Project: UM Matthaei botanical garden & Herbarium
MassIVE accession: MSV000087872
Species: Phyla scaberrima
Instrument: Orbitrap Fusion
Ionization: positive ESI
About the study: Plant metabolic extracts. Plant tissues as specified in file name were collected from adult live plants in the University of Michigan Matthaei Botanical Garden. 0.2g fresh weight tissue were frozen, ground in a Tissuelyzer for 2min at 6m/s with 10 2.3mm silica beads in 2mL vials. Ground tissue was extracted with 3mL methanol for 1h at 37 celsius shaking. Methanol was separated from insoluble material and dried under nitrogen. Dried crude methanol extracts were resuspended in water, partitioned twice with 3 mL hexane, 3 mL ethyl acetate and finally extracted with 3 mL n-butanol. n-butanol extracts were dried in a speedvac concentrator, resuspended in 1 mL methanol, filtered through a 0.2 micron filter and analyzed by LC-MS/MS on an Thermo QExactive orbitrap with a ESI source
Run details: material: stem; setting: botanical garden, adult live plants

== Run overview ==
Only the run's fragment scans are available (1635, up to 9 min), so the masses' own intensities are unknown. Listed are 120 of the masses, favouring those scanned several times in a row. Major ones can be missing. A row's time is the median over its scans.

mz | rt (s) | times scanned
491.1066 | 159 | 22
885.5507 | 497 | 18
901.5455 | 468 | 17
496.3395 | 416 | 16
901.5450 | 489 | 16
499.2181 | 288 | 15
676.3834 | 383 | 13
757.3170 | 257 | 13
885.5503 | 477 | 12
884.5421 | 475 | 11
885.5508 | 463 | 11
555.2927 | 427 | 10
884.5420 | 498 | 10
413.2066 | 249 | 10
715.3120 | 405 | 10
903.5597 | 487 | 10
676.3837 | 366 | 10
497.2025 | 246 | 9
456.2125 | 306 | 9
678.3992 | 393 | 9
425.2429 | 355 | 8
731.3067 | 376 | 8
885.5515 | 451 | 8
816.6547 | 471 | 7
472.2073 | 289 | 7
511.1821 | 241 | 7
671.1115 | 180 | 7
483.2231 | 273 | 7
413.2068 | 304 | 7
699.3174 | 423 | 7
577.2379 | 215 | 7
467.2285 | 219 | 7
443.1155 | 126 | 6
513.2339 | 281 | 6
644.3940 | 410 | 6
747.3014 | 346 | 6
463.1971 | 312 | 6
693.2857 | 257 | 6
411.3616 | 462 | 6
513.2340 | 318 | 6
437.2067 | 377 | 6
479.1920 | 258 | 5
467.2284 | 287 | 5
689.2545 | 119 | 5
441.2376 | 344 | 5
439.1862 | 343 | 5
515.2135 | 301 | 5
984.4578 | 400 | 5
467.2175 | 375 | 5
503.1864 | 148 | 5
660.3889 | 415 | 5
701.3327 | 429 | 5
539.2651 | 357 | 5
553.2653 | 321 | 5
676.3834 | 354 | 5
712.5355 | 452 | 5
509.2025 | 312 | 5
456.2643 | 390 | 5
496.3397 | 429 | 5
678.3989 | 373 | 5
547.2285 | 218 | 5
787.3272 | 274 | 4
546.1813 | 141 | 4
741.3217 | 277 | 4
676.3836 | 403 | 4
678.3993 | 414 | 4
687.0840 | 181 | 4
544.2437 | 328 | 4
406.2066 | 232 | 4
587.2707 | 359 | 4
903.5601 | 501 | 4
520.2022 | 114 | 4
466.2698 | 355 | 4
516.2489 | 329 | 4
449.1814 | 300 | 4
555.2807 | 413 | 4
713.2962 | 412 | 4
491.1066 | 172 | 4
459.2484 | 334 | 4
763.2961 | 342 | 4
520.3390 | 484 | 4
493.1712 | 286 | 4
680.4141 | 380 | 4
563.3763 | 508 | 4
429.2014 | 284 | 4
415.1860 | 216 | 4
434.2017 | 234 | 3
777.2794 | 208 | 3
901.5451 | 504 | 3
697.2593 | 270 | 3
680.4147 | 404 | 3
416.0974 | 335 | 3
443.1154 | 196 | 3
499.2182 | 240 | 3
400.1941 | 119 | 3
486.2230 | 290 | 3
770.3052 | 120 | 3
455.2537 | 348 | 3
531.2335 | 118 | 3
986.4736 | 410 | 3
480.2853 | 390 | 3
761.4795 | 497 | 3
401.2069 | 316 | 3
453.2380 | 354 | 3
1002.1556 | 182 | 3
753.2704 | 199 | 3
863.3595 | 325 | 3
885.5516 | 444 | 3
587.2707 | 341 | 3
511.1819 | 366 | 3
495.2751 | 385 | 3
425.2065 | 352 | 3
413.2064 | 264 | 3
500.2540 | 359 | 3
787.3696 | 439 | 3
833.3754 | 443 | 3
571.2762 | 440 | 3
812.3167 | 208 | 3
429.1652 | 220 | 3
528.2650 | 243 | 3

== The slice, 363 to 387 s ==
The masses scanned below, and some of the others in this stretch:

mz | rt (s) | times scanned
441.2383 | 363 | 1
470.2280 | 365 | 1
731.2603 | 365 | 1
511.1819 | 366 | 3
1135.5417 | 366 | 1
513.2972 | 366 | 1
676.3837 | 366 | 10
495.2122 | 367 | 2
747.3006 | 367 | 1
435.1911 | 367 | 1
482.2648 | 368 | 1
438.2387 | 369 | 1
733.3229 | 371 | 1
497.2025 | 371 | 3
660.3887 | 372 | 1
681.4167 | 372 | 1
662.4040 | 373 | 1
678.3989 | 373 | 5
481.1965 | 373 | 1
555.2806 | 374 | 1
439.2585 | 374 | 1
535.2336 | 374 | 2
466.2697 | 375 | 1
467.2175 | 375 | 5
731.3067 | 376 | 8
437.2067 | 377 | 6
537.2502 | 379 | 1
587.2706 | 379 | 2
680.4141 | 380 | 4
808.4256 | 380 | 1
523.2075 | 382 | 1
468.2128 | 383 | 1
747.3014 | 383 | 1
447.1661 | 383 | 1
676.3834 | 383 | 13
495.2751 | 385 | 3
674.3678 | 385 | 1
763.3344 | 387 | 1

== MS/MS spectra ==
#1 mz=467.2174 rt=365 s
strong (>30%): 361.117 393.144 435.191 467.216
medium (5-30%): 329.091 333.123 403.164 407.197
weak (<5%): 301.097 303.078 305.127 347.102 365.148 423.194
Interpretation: Neutral losses: CH4O to 435.191, C2H4O2 to 407.197.

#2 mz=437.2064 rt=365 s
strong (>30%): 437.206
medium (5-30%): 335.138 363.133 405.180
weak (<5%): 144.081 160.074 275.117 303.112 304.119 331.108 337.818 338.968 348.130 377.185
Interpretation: The ion is C25H29N2O5+.
Assigned peaks:
  m/z 144.081 C10H10N+
  m/z 275.117 C18H15N2O+
  m/z 303.112 C19H15N2O2+
  m/z 304.119 C19H16N2O2+•
  m/z 335.138 C20H19N2O3+
  m/z 363.133 C21H19N2O4+ (loss of C4H10O)
  m/z 377.185 C23H25N2O3+ (loss of C2H4O2)
  m/z 405.180 C24H25N2O4+ (loss of CH4O)
  m/z 437.206 C25H29N2O5+ (precursor)

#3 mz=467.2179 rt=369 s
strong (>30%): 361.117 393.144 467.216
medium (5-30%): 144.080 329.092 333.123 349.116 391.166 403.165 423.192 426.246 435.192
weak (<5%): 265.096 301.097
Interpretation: Neutral losses: CH4O to 435.192. By mass alone: 144.080 C10H10N+. Ranked ion formulas (unconfirmed): C26H31N2O6+, score 0.23.

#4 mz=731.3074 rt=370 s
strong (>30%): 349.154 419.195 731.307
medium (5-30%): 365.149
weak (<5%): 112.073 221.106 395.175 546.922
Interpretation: Ranked ion formulas (unconfirmed): C37H48N4NaO8S+, score 0.09.

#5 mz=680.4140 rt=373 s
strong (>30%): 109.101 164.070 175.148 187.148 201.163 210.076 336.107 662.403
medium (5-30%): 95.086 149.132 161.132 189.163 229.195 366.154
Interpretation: Tentative composition C40H58NO8+.
Assigned peaks:
  m/z 95.086 C7H11+
  m/z 109.101 C8H13+
  m/z 149.132 C11H17+
  m/z 161.132 C12H17+
  m/z 164.070 C9H10NO2+
  m/z 175.148 C13H19+
  m/z 187.148 C14H19+
  m/z 189.163 C14H21+
  m/z 201.163 C15H21+
  m/z 210.076 C10H12NO4+
  m/z 229.195 C17H25+
  m/z 336.107 C16H18NO7+
  m/z 366.154 C18H24NO7+
  m/z 662.403 C40H56NO7+ (loss of H2O)

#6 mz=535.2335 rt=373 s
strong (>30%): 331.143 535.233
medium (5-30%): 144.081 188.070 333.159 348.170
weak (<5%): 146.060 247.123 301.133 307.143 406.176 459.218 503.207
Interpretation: By mass alone: 144.081 C10H10N+. Ranked ion formulas (unconfirmed): C32H31N4O4+, score 0.35.

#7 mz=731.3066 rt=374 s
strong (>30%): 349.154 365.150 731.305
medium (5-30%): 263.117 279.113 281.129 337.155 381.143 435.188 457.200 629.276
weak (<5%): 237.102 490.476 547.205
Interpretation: Tentative composition C42H43N4O8+.
Assigned peaks:
  m/z 237.102 C15H13N2O+
  m/z 263.117 C17H15N2O+
  m/z 279.113 C17H15N2O2+
  m/z 337.155 C20H21N2O3+
  m/z 349.154 C21H21N2O3+
  m/z 365.150 C21H21N2O4+
  m/z 435.188 C20H27N4O7+
  m/z 457.200 C29H29O5+
  m/z 547.205 C30H31N2O8+
  m/z 629.276 C38H37N4O5+
  m/z 731.305 C42H43N4O8+ (precursor)

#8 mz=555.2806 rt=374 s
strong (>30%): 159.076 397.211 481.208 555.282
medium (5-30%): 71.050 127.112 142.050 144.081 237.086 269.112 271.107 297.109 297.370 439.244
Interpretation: Ranked ion formulas (unconfirmed): C21H41ClFN8O6+, score 0.51. The first would be C21H40ClFN8O6 as [M+H]+. Under C21H41ClFN8O6+: fragments: 481.208 C17H31ClFN8O5+, 397.211 C18H30ClN6O2+, 159.076 C6H11N2O3+, 144.081 C10H10N+, 127.112 C8H15O+, 71.050 C4H7O+.

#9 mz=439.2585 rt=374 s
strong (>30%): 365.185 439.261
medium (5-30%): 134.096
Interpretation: Ion C26H35N2O4+, likely [M+H]+ of C26H34N2O4; structure open.
Assigned peaks:
  m/z 134.096 C9H12N+
  m/z 365.185 C22H25N2O3+ (loss of C4H10O)
  m/z 439.261 C26H35N2O4+ (precursor)

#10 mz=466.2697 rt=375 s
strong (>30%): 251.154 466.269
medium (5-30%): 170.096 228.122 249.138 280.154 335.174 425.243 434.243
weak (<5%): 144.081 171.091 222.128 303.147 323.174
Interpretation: Ion C27H36N3O4+, likely [M+H]+ of C27H35N3O4; structure open.
Assigned peaks:
  m/z 144.081 C10H10N+
  m/z 170.096 C12H12N+
  m/z 228.122 C11H18NO4+
  m/z 249.138 C17H17N2+
  m/z 251.154 C17H19N2+
  m/z 280.154 C15H22NO4+
  m/z 335.174 C21H23N2O2+
  m/z 425.243 C25H33N2O4+ (loss of C2H3N)
  m/z 434.243 C26H32N3O3+ (loss of CH4O)
  m/z 466.269 C27H36N3O4+ (precursor)

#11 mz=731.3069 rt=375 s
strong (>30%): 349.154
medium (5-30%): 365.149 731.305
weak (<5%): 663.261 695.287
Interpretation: Tentative composition C42H43N4O8+.
Assigned peaks:
  m/z 349.154 C21H21N2O3+
  m/z 365.149 C21H21N2O4+
  m/z 731.305 C42H43N4O8+ (precursor)

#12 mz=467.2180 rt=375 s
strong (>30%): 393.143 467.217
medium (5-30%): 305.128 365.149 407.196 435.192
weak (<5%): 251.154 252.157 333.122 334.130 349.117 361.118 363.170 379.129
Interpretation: Neutral losses: CH4O to 435.192, C2H4O2 to 407.196. Ranked ion formulas (unconfirmed): C26H31N2O6+, score 0.21.

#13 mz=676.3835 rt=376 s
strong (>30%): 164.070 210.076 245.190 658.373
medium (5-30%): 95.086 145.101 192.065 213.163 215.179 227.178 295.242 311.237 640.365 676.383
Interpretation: Tentative composition C40H54NO8+.
Assigned peaks:
  m/z 95.086 C7H11+
  m/z 145.101 C11H13+
  m/z 164.070 C9H10NO2+
  m/z 192.065 C10H10NO3+
  m/z 210.076 C10H12NO4+
  m/z 213.163 C16H21+
  m/z 215.179 C16H23+
  m/z 227.178 C17H23+
  m/z 245.190 C17H25O+
  m/z 295.242 C22H31+
  m/z 311.237 C22H31O+
  m/z 658.373 C40H52NO7+ (loss of H2O)
  m/z 676.383 C40H54NO8+ (precursor)

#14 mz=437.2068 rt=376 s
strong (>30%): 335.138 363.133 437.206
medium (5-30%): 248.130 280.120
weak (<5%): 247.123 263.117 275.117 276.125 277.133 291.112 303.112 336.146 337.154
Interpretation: The ion is C25H29N2O5+. This scan alone may not settle the call.
Assigned peaks:
  m/z 247.123 C17H15N2+
  m/z 248.130 C17H16N2+•
  m/z 275.117 C18H15N2O+
  m/z 277.133 C18H17N2O+
  m/z 280.120 C17H16N2O2+•
  m/z 303.112 C19H15N2O2+
  m/z 335.138 C20H19N2O3+
  m/z 363.133 C21H19N2O4+ (loss of C4H10O)
  m/z 437.206 C25H29N2O5+ (precursor)

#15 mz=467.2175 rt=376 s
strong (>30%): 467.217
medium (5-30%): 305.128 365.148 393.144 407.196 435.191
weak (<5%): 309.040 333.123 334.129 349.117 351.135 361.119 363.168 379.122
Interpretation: Neutral losses: CH4O to 435.191, C2H4O2 to 407.196.

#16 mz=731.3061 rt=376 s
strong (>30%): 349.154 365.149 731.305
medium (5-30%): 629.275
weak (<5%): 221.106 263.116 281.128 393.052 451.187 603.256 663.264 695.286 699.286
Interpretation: Tentative composition C42H43N4O8+.
Assigned peaks:
  m/z 349.154 C21H21N2O3+
  m/z 365.149 C21H21N2O4+
  m/z 451.187 C25H27N2O6+
  m/z 629.275 C38H37N4O5+
  m/z 731.305 C42H43N4O8+ (precursor)

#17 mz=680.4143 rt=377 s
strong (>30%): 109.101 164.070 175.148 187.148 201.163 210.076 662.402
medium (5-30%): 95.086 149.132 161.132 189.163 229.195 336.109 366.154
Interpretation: Tentative composition C40H58NO8+.
Assigned peaks:
  m/z 95.086 C7H11+
  m/z 109.101 C8H13+
  m/z 149.132 C11H17+
  m/z 161.132 C12H17+
  m/z 164.070 C9H10NO2+
  m/z 175.148 C13H19+
  m/z 187.148 C14H19+
  m/z 189.163 C14H21+
  m/z 201.163 C15H21+
  m/z 210.076 C10H12NO4+
  m/z 229.195 C17H25+
  m/z 366.154 C18H24NO7+
  m/z 662.402 C40H56NO7+ (loss of H2O)

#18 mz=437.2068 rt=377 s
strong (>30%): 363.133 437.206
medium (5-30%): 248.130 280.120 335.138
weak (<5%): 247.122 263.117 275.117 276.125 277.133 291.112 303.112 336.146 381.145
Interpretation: The ion is C25H29N2O5+. This scan alone may not settle the call.
Assigned peaks:
  m/z 247.122 C17H15N2+
  m/z 248.130 C17H16N2+•
  m/z 275.117 C18H15N2O+
  m/z 277.133 C18H17N2O+
  m/z 280.120 C17H16N2O2+•
  m/z 291.112 C18H15N2O2+
  m/z 303.112 C19H15N2O2+
  m/z 335.138 C20H19N2O3+
  m/z 363.133 C21H19N2O4+ (loss of C4H10O)
  m/z 437.206 C25H29N2O5+ (precursor)

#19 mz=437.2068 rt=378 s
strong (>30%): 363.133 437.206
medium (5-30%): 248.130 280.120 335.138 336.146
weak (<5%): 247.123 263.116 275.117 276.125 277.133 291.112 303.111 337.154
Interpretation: The ion is C25H29N2O5+. This scan alone may not settle the call.
Assigned peaks:
  m/z 247.123 C17H15N2+
  m/z 248.130 C17H16N2+•
  m/z 275.117 C18H15N2O+
  m/z 277.133 C18H17N2O+
  m/z 280.120 C17H16N2O2+•
  m/z 291.112 C18H15N2O2+
  m/z 335.138 C20H19N2O3+
  m/z 336.146 C20H20N2O3+•
  m/z 337.154 C20H21N2O3+
  m/z 363.133 C21H19N2O4+ (loss of C4H10O)
  m/z 437.206 C25H29N2O5+ (precursor)

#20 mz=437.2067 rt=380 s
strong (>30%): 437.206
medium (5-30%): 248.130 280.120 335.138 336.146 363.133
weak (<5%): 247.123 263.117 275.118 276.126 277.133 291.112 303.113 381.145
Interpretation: The ion is C25H29N2O5+. This scan alone may not settle the call.
Assigned peaks:
  m/z 247.123 C17H15N2+
  m/z 248.130 C17H16N2+•
  m/z 263.117 C17H15N2O+
  m/z 275.118 C18H15N2O+
  m/z 276.126 C18H16N2O+•
  m/z 277.133 C18H17N2O+
  m/z 280.120 C17H16N2O2+•
  m/z 291.112 C18H15N2O2+
  m/z 303.113 C19H15N2O2+
  m/z 335.138 C20H19N2O3+
  m/z 336.146 C20H20N2O3+•
  m/z 363.133 C21H19N2O4+ (loss of C4H10O)
  m/z 381.145 C21H21N2O5+ (loss of C4H8)
  m/z 437.206 C25H29N2O5+ (precursor)

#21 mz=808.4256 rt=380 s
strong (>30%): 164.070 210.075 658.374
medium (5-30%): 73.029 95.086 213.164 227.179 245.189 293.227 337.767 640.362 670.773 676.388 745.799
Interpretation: By mass alone: 95.086 C7H11+.

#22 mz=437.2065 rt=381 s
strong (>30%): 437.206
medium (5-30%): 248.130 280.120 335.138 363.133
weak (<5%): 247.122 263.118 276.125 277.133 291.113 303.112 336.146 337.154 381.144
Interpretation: The ion is C25H29N2O5+. This scan alone may not settle the call.
Assigned peaks:
  m/z 247.122 C17H15N2+
  m/z 248.130 C17H16N2+•
  m/z 263.118 C17H15N2O+
  m/z 276.125 C18H16N2O+•
  m/z 277.133 C18H17N2O+
  m/z 280.120 C17H16N2O2+•
  m/z 291.113 C18H15N2O2+
  m/z 335.138 C20H19N2O3+
  m/z 336.146 C20H20N2O3+•
  m/z 337.154 C20H21N2O3+
  m/z 363.133 C21H19N2O4+ (loss of C4H10O)
  m/z 381.144 C21H21N2O5+ (loss of C4H8)
  m/z 437.206 C25H29N2O5+ (precursor)

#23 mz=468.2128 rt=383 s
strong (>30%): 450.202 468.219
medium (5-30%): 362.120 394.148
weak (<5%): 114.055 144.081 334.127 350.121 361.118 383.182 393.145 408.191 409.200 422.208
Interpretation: Neutral losses: H2O to 450.202. By mass alone: 144.081 C10H10N+, 114.055 C5H8NO2+.

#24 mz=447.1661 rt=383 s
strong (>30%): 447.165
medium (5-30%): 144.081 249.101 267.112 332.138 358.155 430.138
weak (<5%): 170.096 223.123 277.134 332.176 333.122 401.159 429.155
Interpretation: The ion is C24H23N4O5+.
Assigned peaks:
  m/z 144.081 C10H10N+
  m/z 170.096 C12H12N+
  m/z 223.123 C15H15N2+
  m/z 249.101 C16H13N2O+
  m/z 267.112 C16H15N2O2+
  m/z 277.134 C18H17N2O+
  m/z 332.138 C20H18N3O2+
  m/z 332.176 C21H22N3O+
  m/z 333.122 C20H17N2O3+
  m/z 358.155 C22H20N3O2+ (loss of C2H3NO3)
  m/z 401.159 C23H21N4O3+ (loss of CH2O2)
  m/z 429.155 C24H21N4O4+ (loss of H2O)
  m/z 430.138 C24H20N3O5+ (loss of NH3)
  m/z 447.165 C24H23N4O5+ (precursor)

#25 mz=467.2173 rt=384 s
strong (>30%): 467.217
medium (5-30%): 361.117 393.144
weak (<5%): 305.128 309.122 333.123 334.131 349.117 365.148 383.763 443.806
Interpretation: Ranked ion formulas (unconfirmed): C26H31N2O6+, score 0.65. The first would be C26H30N2O6 as [M+H]+. Under C26H31N2O6+: peaks explained: 393.144 C22H21N2O5+, 365.148 C21H21N2O4+, 349.117 C20H17N2O4+, 333.123 C20H17N2O3+, 309.122 C18H17N2O3+, 305.128 C19H17N2O2+.

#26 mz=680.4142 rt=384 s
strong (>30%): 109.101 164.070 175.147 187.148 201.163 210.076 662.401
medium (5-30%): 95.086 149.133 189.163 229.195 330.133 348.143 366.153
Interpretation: Tentative composition C40H58NO8+.
Assigned peaks:
  m/z 95.086 C7H11+
  m/z 109.101 C8H13+
  m/z 149.133 C11H17+
  m/z 164.070 C9H10NO2+
  m/z 175.147 C13H19+
  m/z 187.148 C14H19+
  m/z 189.163 C14H21+
  m/z 201.163 C15H21+
  m/z 210.076 C10H12NO4+
  m/z 229.195 C17H25+
  m/z 330.133 C18H20NO5+
  m/z 348.143 C18H22NO6+
  m/z 366.153 C18H24NO7+

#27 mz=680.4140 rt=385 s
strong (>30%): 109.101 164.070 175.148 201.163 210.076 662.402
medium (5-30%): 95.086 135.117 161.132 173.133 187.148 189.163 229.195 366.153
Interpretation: Tentative composition C40H58NO8+.
Assigned peaks:
  m/z 95.086 C7H11+
  m/z 109.101 C8H13+
  m/z 135.117 C10H15+
  m/z 161.132 C12H17+
  m/z 164.070 C9H10NO2+
  m/z 173.133 C13H17+
  m/z 175.148 C13H19+
  m/z 187.148 C14H19+
  m/z 189.163 C14H21+
  m/z 201.163 C15H21+
  m/z 210.076 C10H12NO4+
  m/z 229.195 C17H25+
  m/z 366.153 C18H24NO7+

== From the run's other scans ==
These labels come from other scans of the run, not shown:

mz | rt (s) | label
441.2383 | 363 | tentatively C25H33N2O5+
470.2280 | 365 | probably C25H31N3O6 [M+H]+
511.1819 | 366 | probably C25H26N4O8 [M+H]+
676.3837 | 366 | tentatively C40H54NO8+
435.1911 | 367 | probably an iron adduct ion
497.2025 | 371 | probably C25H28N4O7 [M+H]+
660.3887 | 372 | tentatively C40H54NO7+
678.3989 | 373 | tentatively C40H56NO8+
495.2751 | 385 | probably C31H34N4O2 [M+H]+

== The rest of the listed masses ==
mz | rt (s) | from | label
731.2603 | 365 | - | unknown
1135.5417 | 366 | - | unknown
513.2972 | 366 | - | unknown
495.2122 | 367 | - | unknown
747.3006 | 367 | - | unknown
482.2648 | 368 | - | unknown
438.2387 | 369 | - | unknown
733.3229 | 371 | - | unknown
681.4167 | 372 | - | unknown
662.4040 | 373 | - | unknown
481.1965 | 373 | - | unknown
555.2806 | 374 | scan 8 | unknown
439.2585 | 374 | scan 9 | probably C26H34N2O4 [M+H]+
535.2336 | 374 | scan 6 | unknown
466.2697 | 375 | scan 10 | probably C27H35N3O4 [M+H]+
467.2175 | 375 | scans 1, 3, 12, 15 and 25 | unknown
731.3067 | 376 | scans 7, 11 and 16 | tentatively C42H43N4O8+
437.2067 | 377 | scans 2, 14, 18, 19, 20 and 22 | C25H29N2O5+
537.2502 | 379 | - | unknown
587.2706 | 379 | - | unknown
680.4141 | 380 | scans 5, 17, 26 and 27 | tentatively C40H58NO8+
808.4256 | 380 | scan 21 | unknown
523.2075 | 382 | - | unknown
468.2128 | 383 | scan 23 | unknown
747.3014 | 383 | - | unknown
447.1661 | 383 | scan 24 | C24H23N4O5+
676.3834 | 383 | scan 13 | tentatively C40H54NO8+
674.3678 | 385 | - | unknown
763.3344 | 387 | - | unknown